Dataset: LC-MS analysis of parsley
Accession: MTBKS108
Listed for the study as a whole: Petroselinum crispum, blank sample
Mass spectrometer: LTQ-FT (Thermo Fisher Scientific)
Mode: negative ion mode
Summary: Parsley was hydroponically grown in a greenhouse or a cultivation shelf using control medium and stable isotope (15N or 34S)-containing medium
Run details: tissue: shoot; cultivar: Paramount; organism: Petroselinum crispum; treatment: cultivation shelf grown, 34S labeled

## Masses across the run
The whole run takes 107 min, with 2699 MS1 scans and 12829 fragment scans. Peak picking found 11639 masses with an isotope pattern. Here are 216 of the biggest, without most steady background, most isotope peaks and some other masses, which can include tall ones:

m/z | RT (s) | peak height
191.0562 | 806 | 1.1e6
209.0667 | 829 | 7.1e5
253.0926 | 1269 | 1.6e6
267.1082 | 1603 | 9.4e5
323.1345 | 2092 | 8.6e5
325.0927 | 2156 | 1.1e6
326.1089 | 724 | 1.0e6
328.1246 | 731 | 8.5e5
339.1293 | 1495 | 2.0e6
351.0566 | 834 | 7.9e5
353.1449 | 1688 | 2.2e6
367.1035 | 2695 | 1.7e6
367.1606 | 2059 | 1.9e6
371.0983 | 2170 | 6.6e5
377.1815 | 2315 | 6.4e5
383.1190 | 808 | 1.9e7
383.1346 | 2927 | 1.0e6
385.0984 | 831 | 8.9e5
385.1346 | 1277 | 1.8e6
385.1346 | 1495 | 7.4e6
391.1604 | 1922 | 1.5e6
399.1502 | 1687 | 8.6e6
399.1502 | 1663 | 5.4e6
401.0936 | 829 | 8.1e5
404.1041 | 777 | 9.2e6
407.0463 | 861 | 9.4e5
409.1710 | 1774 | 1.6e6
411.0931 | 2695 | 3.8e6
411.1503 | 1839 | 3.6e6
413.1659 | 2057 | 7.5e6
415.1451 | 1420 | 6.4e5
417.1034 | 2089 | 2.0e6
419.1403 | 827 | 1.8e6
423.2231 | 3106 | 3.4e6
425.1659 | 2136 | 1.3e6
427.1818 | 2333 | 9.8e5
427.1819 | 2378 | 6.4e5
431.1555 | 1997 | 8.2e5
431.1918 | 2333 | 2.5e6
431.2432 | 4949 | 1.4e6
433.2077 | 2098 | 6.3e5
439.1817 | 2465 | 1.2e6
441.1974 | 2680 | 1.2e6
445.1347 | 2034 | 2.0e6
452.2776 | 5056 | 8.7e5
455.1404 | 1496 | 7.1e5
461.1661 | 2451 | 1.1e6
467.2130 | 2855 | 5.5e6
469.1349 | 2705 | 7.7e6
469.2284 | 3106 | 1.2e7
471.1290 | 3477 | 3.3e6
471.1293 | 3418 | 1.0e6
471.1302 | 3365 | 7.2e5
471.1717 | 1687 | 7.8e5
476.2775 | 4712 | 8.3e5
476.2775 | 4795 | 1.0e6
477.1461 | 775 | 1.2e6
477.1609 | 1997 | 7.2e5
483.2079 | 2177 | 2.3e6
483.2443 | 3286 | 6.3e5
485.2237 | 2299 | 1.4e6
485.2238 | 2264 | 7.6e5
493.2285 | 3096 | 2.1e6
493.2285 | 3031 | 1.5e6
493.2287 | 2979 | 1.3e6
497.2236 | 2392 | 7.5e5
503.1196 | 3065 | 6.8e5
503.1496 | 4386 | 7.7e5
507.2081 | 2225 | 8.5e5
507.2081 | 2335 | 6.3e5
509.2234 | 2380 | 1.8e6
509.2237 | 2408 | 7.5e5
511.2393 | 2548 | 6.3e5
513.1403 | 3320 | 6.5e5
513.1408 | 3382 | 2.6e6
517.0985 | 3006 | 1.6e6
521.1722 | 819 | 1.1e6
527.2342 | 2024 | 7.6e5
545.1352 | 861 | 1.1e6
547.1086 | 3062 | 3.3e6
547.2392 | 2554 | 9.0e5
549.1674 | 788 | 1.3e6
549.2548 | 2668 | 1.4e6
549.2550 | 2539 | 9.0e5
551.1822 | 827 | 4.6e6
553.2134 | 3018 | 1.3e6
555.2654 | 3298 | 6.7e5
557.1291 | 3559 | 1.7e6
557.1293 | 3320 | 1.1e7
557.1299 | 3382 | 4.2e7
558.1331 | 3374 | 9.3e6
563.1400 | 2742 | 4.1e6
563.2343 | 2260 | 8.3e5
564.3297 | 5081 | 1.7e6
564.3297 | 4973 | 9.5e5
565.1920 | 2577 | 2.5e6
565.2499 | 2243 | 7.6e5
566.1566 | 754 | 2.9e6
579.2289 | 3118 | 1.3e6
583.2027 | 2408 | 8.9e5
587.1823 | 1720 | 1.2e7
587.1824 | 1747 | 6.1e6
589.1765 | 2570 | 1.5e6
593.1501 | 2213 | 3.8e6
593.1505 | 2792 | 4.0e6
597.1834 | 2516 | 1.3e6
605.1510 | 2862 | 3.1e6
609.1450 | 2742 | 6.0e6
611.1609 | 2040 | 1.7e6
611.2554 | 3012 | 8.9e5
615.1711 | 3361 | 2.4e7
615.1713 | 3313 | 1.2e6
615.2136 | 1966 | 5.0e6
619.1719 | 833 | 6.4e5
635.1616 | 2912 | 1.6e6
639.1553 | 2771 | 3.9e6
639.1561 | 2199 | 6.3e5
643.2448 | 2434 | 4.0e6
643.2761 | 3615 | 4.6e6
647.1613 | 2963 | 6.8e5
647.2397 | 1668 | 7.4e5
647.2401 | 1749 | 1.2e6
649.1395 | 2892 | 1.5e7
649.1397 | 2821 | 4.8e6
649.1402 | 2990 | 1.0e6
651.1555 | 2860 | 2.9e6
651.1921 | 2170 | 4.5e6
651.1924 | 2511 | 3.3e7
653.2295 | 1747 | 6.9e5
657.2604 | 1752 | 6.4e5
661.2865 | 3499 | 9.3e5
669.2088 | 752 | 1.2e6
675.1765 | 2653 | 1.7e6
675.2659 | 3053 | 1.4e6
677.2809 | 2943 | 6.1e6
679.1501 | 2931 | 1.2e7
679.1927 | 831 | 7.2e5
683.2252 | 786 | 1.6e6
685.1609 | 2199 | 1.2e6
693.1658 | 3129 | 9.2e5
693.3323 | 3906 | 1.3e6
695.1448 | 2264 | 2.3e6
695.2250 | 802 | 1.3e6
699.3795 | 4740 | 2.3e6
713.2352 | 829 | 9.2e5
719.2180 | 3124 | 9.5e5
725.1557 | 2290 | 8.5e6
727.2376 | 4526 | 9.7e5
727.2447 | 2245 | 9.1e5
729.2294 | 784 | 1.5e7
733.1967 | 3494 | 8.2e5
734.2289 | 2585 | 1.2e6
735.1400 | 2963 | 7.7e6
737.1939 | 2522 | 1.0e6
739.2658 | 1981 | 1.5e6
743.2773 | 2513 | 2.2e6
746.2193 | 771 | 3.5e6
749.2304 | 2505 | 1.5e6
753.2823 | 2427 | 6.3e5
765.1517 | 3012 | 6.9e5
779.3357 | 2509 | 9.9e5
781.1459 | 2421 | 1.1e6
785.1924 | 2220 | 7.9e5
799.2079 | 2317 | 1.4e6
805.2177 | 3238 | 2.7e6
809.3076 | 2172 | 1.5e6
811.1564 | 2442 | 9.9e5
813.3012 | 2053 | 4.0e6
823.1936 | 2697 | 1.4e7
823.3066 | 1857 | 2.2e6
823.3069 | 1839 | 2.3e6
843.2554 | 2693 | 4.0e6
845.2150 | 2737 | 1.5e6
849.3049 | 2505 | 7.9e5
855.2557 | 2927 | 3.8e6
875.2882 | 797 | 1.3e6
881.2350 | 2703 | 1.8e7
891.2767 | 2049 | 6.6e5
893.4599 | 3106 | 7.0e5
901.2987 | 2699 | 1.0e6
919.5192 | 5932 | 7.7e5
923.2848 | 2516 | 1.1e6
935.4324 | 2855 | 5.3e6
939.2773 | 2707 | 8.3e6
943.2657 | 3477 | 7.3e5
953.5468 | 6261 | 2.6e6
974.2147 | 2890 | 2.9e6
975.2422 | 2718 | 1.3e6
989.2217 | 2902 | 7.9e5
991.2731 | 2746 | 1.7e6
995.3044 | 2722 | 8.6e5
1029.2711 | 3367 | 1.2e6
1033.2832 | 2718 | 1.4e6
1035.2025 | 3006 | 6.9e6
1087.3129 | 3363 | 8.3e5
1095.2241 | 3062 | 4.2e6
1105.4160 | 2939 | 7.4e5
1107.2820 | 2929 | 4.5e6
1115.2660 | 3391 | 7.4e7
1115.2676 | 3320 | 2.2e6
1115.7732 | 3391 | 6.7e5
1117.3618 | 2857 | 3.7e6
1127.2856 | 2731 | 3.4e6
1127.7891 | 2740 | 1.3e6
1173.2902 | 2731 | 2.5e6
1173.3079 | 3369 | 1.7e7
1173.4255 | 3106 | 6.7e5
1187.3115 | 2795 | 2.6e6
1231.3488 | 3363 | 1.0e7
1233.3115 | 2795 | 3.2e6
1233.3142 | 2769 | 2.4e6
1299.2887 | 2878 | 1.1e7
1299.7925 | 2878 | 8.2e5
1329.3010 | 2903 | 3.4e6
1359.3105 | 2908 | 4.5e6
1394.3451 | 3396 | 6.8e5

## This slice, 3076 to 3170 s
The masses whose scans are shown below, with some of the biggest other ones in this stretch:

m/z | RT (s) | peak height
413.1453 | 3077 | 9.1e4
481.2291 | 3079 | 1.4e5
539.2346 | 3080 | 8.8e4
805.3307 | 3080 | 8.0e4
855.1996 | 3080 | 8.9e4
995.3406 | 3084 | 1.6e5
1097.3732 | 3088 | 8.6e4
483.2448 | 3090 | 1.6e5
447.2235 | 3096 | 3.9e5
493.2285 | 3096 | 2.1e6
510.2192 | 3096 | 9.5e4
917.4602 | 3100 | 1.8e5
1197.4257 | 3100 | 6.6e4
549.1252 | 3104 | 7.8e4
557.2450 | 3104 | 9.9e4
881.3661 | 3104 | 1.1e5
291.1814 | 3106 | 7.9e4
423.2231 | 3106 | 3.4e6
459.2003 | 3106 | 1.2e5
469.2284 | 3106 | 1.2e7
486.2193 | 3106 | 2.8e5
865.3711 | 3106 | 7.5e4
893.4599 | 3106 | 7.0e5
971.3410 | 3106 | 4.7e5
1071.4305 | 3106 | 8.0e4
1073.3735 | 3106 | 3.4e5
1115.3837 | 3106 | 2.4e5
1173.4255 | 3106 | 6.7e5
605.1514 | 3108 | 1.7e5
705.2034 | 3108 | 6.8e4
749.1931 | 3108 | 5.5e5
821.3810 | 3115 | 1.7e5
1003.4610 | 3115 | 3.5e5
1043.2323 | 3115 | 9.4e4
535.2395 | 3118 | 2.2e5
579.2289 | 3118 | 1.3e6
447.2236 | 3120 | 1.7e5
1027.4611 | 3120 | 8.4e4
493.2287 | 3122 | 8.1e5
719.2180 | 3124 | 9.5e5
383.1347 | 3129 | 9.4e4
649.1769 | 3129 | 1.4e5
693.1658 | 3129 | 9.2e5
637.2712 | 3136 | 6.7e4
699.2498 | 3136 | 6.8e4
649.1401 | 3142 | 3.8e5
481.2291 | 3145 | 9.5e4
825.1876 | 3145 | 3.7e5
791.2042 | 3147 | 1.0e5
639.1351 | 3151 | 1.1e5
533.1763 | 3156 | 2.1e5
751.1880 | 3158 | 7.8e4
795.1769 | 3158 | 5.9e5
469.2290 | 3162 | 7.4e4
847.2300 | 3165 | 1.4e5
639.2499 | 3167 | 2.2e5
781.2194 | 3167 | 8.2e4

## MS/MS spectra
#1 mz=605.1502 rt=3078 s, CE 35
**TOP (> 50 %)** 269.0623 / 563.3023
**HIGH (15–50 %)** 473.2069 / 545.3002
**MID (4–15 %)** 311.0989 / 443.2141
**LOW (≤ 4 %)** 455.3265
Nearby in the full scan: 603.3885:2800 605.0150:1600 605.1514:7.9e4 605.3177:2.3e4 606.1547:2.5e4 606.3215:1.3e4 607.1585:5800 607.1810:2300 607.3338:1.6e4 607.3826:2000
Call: The ion is C28H29O15-. This scan alone may not settle the call. Some main peaks are unassigned, so the spectrum may be mixed.

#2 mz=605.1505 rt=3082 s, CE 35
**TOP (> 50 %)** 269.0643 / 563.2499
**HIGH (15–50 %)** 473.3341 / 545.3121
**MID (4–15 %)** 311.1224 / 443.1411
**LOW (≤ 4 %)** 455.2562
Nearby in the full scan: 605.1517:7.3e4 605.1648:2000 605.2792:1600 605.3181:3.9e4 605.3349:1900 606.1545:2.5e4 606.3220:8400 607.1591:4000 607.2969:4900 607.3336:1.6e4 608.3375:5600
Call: The ion is C28H29O15-. This scan alone may not settle the call. Some main peaks are unassigned, so the spectrum may be mixed.

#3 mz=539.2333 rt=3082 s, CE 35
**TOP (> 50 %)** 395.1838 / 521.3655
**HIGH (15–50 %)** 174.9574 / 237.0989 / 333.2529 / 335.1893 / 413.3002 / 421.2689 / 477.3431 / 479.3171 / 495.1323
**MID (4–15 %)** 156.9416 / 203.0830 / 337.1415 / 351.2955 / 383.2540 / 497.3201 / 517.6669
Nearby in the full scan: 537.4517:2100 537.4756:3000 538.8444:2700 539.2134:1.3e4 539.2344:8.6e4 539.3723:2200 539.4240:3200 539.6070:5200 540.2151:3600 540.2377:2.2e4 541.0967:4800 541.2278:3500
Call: Best ion formula, uncertain: C23H39O14-. Another ion of the same compound would help confirm this. Some main peaks are unassigned, so the spectrum may be mixed.

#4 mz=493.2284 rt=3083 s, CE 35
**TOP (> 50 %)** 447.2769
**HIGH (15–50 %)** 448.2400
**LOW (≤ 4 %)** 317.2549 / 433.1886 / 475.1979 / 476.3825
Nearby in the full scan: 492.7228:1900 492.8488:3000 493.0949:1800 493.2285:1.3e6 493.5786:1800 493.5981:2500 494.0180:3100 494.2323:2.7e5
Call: Best ion formula, uncertain: C22H37O12-. This scan alone may not settle the call. Some main peaks are unassigned, so the spectrum may be mixed.

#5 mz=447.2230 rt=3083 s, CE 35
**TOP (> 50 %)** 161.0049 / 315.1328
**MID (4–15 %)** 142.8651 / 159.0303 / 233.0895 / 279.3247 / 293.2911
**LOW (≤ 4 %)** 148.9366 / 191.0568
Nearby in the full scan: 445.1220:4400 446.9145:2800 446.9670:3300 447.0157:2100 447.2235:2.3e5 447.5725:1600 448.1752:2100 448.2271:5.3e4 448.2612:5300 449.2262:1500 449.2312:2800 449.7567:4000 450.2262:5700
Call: Appears at about the same time as scan 4, and together they fit one molecule, C21H36O10, as [M+HCOO]- there and [M-H]- here. So this ion is probably C21H35O10-.

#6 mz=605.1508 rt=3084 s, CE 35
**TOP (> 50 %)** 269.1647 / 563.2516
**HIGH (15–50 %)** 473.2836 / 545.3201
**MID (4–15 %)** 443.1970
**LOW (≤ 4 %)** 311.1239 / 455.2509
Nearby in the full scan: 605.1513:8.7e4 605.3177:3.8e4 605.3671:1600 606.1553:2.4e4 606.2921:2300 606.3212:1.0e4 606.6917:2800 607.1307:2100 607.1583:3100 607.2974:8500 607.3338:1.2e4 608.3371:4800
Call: The ion is C28H29O15-. This scan alone may not settle the call. Some main peaks are unassigned, so the spectrum may be mixed.

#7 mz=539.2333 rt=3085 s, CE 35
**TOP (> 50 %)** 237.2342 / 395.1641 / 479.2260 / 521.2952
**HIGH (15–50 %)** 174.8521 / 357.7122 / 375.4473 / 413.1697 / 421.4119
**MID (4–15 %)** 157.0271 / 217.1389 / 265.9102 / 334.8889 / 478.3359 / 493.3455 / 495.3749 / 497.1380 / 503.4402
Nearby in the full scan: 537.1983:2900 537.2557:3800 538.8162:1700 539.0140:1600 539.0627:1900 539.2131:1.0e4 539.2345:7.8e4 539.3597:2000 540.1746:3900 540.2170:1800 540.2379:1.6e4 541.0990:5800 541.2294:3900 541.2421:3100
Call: Best ion formula, uncertain: C23H39O14-. Another ion of the same compound would help confirm this. Some main peaks are unassigned, so the spectrum may be mixed.

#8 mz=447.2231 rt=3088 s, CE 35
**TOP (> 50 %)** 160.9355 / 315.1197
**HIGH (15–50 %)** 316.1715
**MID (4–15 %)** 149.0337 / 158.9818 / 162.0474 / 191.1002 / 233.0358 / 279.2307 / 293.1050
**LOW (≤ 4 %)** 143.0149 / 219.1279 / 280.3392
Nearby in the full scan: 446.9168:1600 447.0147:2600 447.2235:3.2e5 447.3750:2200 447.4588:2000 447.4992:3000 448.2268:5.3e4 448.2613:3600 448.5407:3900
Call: Appears at about the same time as scan 4, and the two masses fit one molecule, C21H36O10, as [M+HCOO]- there and [M-H]- here. That would make the ion C21H35O10-.

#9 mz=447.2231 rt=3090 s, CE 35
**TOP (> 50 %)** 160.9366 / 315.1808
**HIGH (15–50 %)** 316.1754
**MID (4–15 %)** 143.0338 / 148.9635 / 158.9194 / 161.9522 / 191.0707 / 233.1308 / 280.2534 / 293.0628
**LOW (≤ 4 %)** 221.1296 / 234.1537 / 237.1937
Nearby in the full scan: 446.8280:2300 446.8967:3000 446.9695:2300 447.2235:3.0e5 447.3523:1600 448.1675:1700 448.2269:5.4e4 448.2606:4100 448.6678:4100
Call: Comes out with scan 4, and together they fit one molecule, C21H36O10, as [M+HCOO]- there and [M-H]- here. The ion is then C21H35O10-.

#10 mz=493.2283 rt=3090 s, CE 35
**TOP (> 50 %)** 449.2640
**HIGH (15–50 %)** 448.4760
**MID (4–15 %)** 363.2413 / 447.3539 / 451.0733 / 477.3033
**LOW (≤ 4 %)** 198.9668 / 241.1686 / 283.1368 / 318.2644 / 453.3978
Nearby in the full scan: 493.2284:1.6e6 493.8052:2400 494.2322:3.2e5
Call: Best ion formula, uncertain: C22H37O12-. This scan alone may not settle the call. Some main peaks are unassigned, so the spectrum may be mixed.

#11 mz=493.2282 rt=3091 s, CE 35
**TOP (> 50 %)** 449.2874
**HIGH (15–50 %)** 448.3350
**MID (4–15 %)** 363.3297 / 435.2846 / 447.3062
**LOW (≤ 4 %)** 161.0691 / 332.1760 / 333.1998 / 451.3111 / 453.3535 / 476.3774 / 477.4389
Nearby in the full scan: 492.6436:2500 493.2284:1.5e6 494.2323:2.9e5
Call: Best ion formula, uncertain: C22H37O12-. This scan alone may not settle the call. Some main peaks are unassigned, so the spectrum may be mixed.

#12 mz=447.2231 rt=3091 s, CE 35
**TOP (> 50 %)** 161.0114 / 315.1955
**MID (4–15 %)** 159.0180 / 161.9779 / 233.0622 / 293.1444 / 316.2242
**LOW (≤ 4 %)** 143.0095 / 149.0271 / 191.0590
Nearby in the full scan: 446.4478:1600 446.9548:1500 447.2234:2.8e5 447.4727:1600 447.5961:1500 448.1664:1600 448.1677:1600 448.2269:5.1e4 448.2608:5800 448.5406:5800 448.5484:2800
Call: Elutes with scan 4, and the two masses fit one molecule, C21H36O10, as [M+HCOO]- there and [M-H]- here. That would make the ion C21H35O10-.
Annotated peaks: 315.1955 C20H27O3-

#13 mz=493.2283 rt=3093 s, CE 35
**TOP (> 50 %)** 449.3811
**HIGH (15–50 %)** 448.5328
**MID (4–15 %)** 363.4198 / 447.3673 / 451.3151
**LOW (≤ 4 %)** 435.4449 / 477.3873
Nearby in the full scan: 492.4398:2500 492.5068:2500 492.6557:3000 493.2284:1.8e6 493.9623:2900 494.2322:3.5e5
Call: Best ion formula, uncertain: C22H37O12-. This scan alone may not settle the call. Some main peaks are unassigned, so the spectrum may be mixed.

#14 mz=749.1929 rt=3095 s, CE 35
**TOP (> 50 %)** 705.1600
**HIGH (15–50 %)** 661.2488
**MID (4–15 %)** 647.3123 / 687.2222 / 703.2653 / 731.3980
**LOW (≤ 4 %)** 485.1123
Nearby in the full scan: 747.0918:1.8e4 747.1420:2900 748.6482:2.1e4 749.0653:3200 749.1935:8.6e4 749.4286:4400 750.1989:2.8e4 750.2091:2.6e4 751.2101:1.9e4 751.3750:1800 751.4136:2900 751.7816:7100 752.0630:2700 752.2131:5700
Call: Tentative formulas, best first: C45H34FN2O4S2-, score 0.10.

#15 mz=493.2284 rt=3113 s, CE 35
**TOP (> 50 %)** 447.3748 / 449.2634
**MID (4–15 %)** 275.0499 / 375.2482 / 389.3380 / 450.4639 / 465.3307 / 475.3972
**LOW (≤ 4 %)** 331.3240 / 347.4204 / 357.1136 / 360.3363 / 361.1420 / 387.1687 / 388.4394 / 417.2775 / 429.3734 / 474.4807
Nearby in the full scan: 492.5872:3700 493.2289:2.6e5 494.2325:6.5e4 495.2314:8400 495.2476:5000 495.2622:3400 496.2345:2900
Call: Best ion formula, uncertain: C22H37O12-. Another ion of the same compound would help confirm this. Some main peaks are unassigned, so the spectrum may be mixed.

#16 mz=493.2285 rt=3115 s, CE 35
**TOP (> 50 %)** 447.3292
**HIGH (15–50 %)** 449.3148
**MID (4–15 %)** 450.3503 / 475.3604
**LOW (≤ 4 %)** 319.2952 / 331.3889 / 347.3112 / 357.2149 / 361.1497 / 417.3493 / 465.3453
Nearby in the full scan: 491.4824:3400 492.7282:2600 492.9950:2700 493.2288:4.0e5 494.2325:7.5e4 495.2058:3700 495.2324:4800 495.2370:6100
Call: Best ion formula, uncertain: C22H37O12-. Another ion of the same compound would help confirm this. Some main peaks are unassigned, so the spectrum may be mixed.

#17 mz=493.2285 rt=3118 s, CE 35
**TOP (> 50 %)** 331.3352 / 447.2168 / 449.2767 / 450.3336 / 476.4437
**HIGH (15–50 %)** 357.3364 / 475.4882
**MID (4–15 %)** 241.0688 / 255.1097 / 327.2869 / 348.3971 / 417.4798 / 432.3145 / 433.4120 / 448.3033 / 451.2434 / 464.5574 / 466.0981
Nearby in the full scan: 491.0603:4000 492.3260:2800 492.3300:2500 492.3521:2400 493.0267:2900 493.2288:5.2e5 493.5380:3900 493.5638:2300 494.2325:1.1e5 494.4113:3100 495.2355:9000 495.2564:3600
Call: Best ion formula, uncertain: C22H37O12-. Some main peaks are unassigned, so the spectrum may be mixed.

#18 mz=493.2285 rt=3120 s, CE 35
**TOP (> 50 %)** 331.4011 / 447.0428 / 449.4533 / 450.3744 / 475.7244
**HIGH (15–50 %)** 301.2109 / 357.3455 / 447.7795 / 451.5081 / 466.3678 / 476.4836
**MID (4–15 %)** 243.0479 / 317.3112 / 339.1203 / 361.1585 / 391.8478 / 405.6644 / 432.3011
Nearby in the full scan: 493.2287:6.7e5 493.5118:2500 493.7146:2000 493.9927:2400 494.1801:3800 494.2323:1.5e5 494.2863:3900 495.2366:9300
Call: Best ion formula, uncertain: C22H37O12-. This scan alone may not settle the call. Some main peaks are unassigned, so the spectrum may be mixed.

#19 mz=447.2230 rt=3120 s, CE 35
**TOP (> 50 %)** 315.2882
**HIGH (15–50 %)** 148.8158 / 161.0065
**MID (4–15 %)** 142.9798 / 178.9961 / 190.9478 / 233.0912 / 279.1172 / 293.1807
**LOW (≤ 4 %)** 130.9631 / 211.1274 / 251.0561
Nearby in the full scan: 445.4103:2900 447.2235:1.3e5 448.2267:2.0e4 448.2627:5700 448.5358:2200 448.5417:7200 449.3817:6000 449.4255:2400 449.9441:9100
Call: The ion is C21H35O10-. This scan alone may not settle the call. Some main peaks are unassigned, so the spectrum may be mixed.

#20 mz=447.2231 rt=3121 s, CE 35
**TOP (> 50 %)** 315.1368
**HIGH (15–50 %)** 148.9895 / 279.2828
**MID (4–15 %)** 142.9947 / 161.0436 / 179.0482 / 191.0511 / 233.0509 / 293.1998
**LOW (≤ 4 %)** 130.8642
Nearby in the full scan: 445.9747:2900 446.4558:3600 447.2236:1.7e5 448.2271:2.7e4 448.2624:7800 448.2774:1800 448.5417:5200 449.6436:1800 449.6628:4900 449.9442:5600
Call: The ion is C21H35O10-. This scan alone may not settle the call. Some main peaks are unassigned, so the spectrum may be mixed.

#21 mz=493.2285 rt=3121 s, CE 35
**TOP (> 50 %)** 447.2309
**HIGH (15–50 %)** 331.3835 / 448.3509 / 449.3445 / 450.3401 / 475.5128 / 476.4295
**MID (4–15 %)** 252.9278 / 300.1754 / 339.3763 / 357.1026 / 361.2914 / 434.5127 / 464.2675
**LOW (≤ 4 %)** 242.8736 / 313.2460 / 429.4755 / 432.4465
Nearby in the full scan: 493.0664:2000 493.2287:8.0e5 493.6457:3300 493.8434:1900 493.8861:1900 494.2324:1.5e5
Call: Best ion formula, uncertain: C22H37O12-. Some main peaks are unassigned, so the spectrum may be mixed.

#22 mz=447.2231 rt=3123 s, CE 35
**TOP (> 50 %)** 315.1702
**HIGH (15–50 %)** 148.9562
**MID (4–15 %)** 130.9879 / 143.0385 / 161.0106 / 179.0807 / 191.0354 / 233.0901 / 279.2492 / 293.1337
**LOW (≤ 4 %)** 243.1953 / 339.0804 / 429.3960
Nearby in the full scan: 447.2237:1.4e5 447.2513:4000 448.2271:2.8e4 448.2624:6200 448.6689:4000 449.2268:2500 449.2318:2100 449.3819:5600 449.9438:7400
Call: The ion is C21H35O10-. This scan alone may not settle the call. Some main peaks are unassigned, so the spectrum may be mixed.

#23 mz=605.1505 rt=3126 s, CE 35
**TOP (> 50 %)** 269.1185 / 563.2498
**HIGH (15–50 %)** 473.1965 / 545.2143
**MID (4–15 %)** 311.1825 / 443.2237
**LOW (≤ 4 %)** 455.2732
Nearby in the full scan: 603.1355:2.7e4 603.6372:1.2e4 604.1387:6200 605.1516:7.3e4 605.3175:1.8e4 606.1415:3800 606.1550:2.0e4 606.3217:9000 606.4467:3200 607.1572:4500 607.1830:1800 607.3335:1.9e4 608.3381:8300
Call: Best ion formula, uncertain: C28H29O15-. Some main peaks are unassigned, so the spectrum may be mixed.

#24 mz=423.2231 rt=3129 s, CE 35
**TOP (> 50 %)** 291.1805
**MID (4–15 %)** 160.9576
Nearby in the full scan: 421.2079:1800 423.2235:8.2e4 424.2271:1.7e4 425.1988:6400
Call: Best ion formula, uncertain: C19H35O10-. (p = 0.62).
Chance of each structure for C19H36O10 [M-H]-: CCCCCCCCOC1OC(COC2OCC(O)C(O)C2O)C(O)C(O)C1O: 0.16; CCCCCCCCOC1OC(CO)C(O)C(O)C1OC1OCC(O)C(O)C1O: 0.07; something else: 0.77
Annotated peaks: 291.1805 C14H27O6-

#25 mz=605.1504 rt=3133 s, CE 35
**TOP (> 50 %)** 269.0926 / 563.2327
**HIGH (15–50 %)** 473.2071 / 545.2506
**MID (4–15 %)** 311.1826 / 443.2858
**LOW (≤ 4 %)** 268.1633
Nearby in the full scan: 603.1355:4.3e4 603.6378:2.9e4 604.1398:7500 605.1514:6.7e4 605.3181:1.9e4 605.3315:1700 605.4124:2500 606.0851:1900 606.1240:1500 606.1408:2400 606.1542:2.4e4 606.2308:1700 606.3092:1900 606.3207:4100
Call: The ion is C28H29O15-. This scan alone may not settle the call. Some main peaks are unassigned, so the spectrum may be mixed.

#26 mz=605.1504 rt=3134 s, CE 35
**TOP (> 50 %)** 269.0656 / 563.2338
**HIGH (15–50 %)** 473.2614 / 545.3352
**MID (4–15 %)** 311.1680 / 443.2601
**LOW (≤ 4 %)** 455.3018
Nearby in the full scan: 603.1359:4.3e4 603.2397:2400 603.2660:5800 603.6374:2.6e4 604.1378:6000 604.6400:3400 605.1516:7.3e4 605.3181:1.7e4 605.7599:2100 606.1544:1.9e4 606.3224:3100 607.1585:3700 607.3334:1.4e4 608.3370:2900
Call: The ion is C28H29O15-. This scan alone may not settle the call. Some main peaks are unassigned, so the spectrum may be mixed.

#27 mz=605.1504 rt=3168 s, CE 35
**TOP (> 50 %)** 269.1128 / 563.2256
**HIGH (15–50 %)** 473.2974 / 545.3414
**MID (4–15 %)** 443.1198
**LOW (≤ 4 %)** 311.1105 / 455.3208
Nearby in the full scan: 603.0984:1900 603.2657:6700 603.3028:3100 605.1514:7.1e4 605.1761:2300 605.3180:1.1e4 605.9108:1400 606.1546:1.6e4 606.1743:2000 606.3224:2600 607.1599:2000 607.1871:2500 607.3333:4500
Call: The ion is C28H29O15-. This scan alone may not settle the call. Some main peaks are unassigned, so the spectrum may be mixed.

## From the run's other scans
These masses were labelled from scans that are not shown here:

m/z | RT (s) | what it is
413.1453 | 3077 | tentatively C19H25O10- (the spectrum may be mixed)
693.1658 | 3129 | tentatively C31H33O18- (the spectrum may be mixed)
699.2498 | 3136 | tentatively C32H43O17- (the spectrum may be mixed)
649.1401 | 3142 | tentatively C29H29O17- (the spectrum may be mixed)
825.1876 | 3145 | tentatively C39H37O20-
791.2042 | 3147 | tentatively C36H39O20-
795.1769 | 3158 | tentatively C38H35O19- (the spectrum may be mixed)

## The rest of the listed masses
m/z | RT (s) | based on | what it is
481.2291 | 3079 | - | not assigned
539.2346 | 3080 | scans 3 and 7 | tentatively C23H39O14- (the spectrum may be mixed)
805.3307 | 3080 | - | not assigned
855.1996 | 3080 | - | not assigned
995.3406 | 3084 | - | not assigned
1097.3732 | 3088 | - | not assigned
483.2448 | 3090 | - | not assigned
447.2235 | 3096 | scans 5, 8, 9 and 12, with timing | probably [M-H]- of the molecule that gives 493.2285 (tentatively C21H36O10)
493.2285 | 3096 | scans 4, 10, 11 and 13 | tentatively C22H37O12- (the spectrum may be mixed), which with 447.2235 and 510.2192 fits [M+HCOO]- of C21H36O10
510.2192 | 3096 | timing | probably [M+NO3]- of the molecule that gives 493.2285 (tentatively C21H36O10)
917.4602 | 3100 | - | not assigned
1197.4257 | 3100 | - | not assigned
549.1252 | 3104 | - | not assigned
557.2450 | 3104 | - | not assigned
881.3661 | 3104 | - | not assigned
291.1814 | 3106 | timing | probably an in-source fragment of the molecule that gives 423.2231 (tentatively C19H36O10)
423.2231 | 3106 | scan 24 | tentatively C19H35O10-, which with 469.2284, 459.2003, 486.2193 and 291.1814 fits [M-H]- of C19H36O10
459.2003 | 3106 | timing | probably [M+Cl]- of the molecule that gives 423.2231 (tentatively C19H36O10)
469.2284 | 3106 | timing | probably [M+HCOO]- of the molecule that gives 423.2231 (tentatively C19H36O10)
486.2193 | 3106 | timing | probably [M+NO3]- of the molecule that gives 423.2231 (tentatively C19H36O10)
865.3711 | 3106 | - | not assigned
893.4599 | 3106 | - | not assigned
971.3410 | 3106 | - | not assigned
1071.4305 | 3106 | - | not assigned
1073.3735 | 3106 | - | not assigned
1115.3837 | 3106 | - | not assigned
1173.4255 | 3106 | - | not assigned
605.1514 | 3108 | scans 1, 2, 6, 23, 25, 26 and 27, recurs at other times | probably C28H29O15- (the spectrum may be mixed) (perhaps background, or a peak's tail)
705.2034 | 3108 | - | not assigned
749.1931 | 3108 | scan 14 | not assigned
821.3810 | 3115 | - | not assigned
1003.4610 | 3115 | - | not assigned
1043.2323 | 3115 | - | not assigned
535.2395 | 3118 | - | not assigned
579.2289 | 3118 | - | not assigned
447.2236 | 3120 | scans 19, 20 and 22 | probably C21H35O10- (the spectrum may be mixed)
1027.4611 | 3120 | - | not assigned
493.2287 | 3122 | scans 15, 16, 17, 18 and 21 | tentatively C22H37O12- (the spectrum may be mixed)
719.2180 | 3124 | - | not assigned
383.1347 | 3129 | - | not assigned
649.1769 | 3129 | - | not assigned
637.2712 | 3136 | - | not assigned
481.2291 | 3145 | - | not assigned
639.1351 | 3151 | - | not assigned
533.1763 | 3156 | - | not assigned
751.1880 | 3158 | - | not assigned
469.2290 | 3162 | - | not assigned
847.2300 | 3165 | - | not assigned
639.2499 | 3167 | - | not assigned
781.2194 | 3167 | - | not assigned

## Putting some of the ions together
- At 3096 s, 3 masses probably come from one molecule, C21H36O10: 493.2285 [M+HCOO]-, 447.2235 [M-H]- and 510.2192 [M+NO3]-.
- At 3106 s, 5 masses probably come from one molecule, C19H36O10: 423.2231 [M-H]-, 469.2284 [M+HCOO]-, 459.2003 [M+Cl]-, 486.2193 [M+NO3]- and 291.1814 fragment.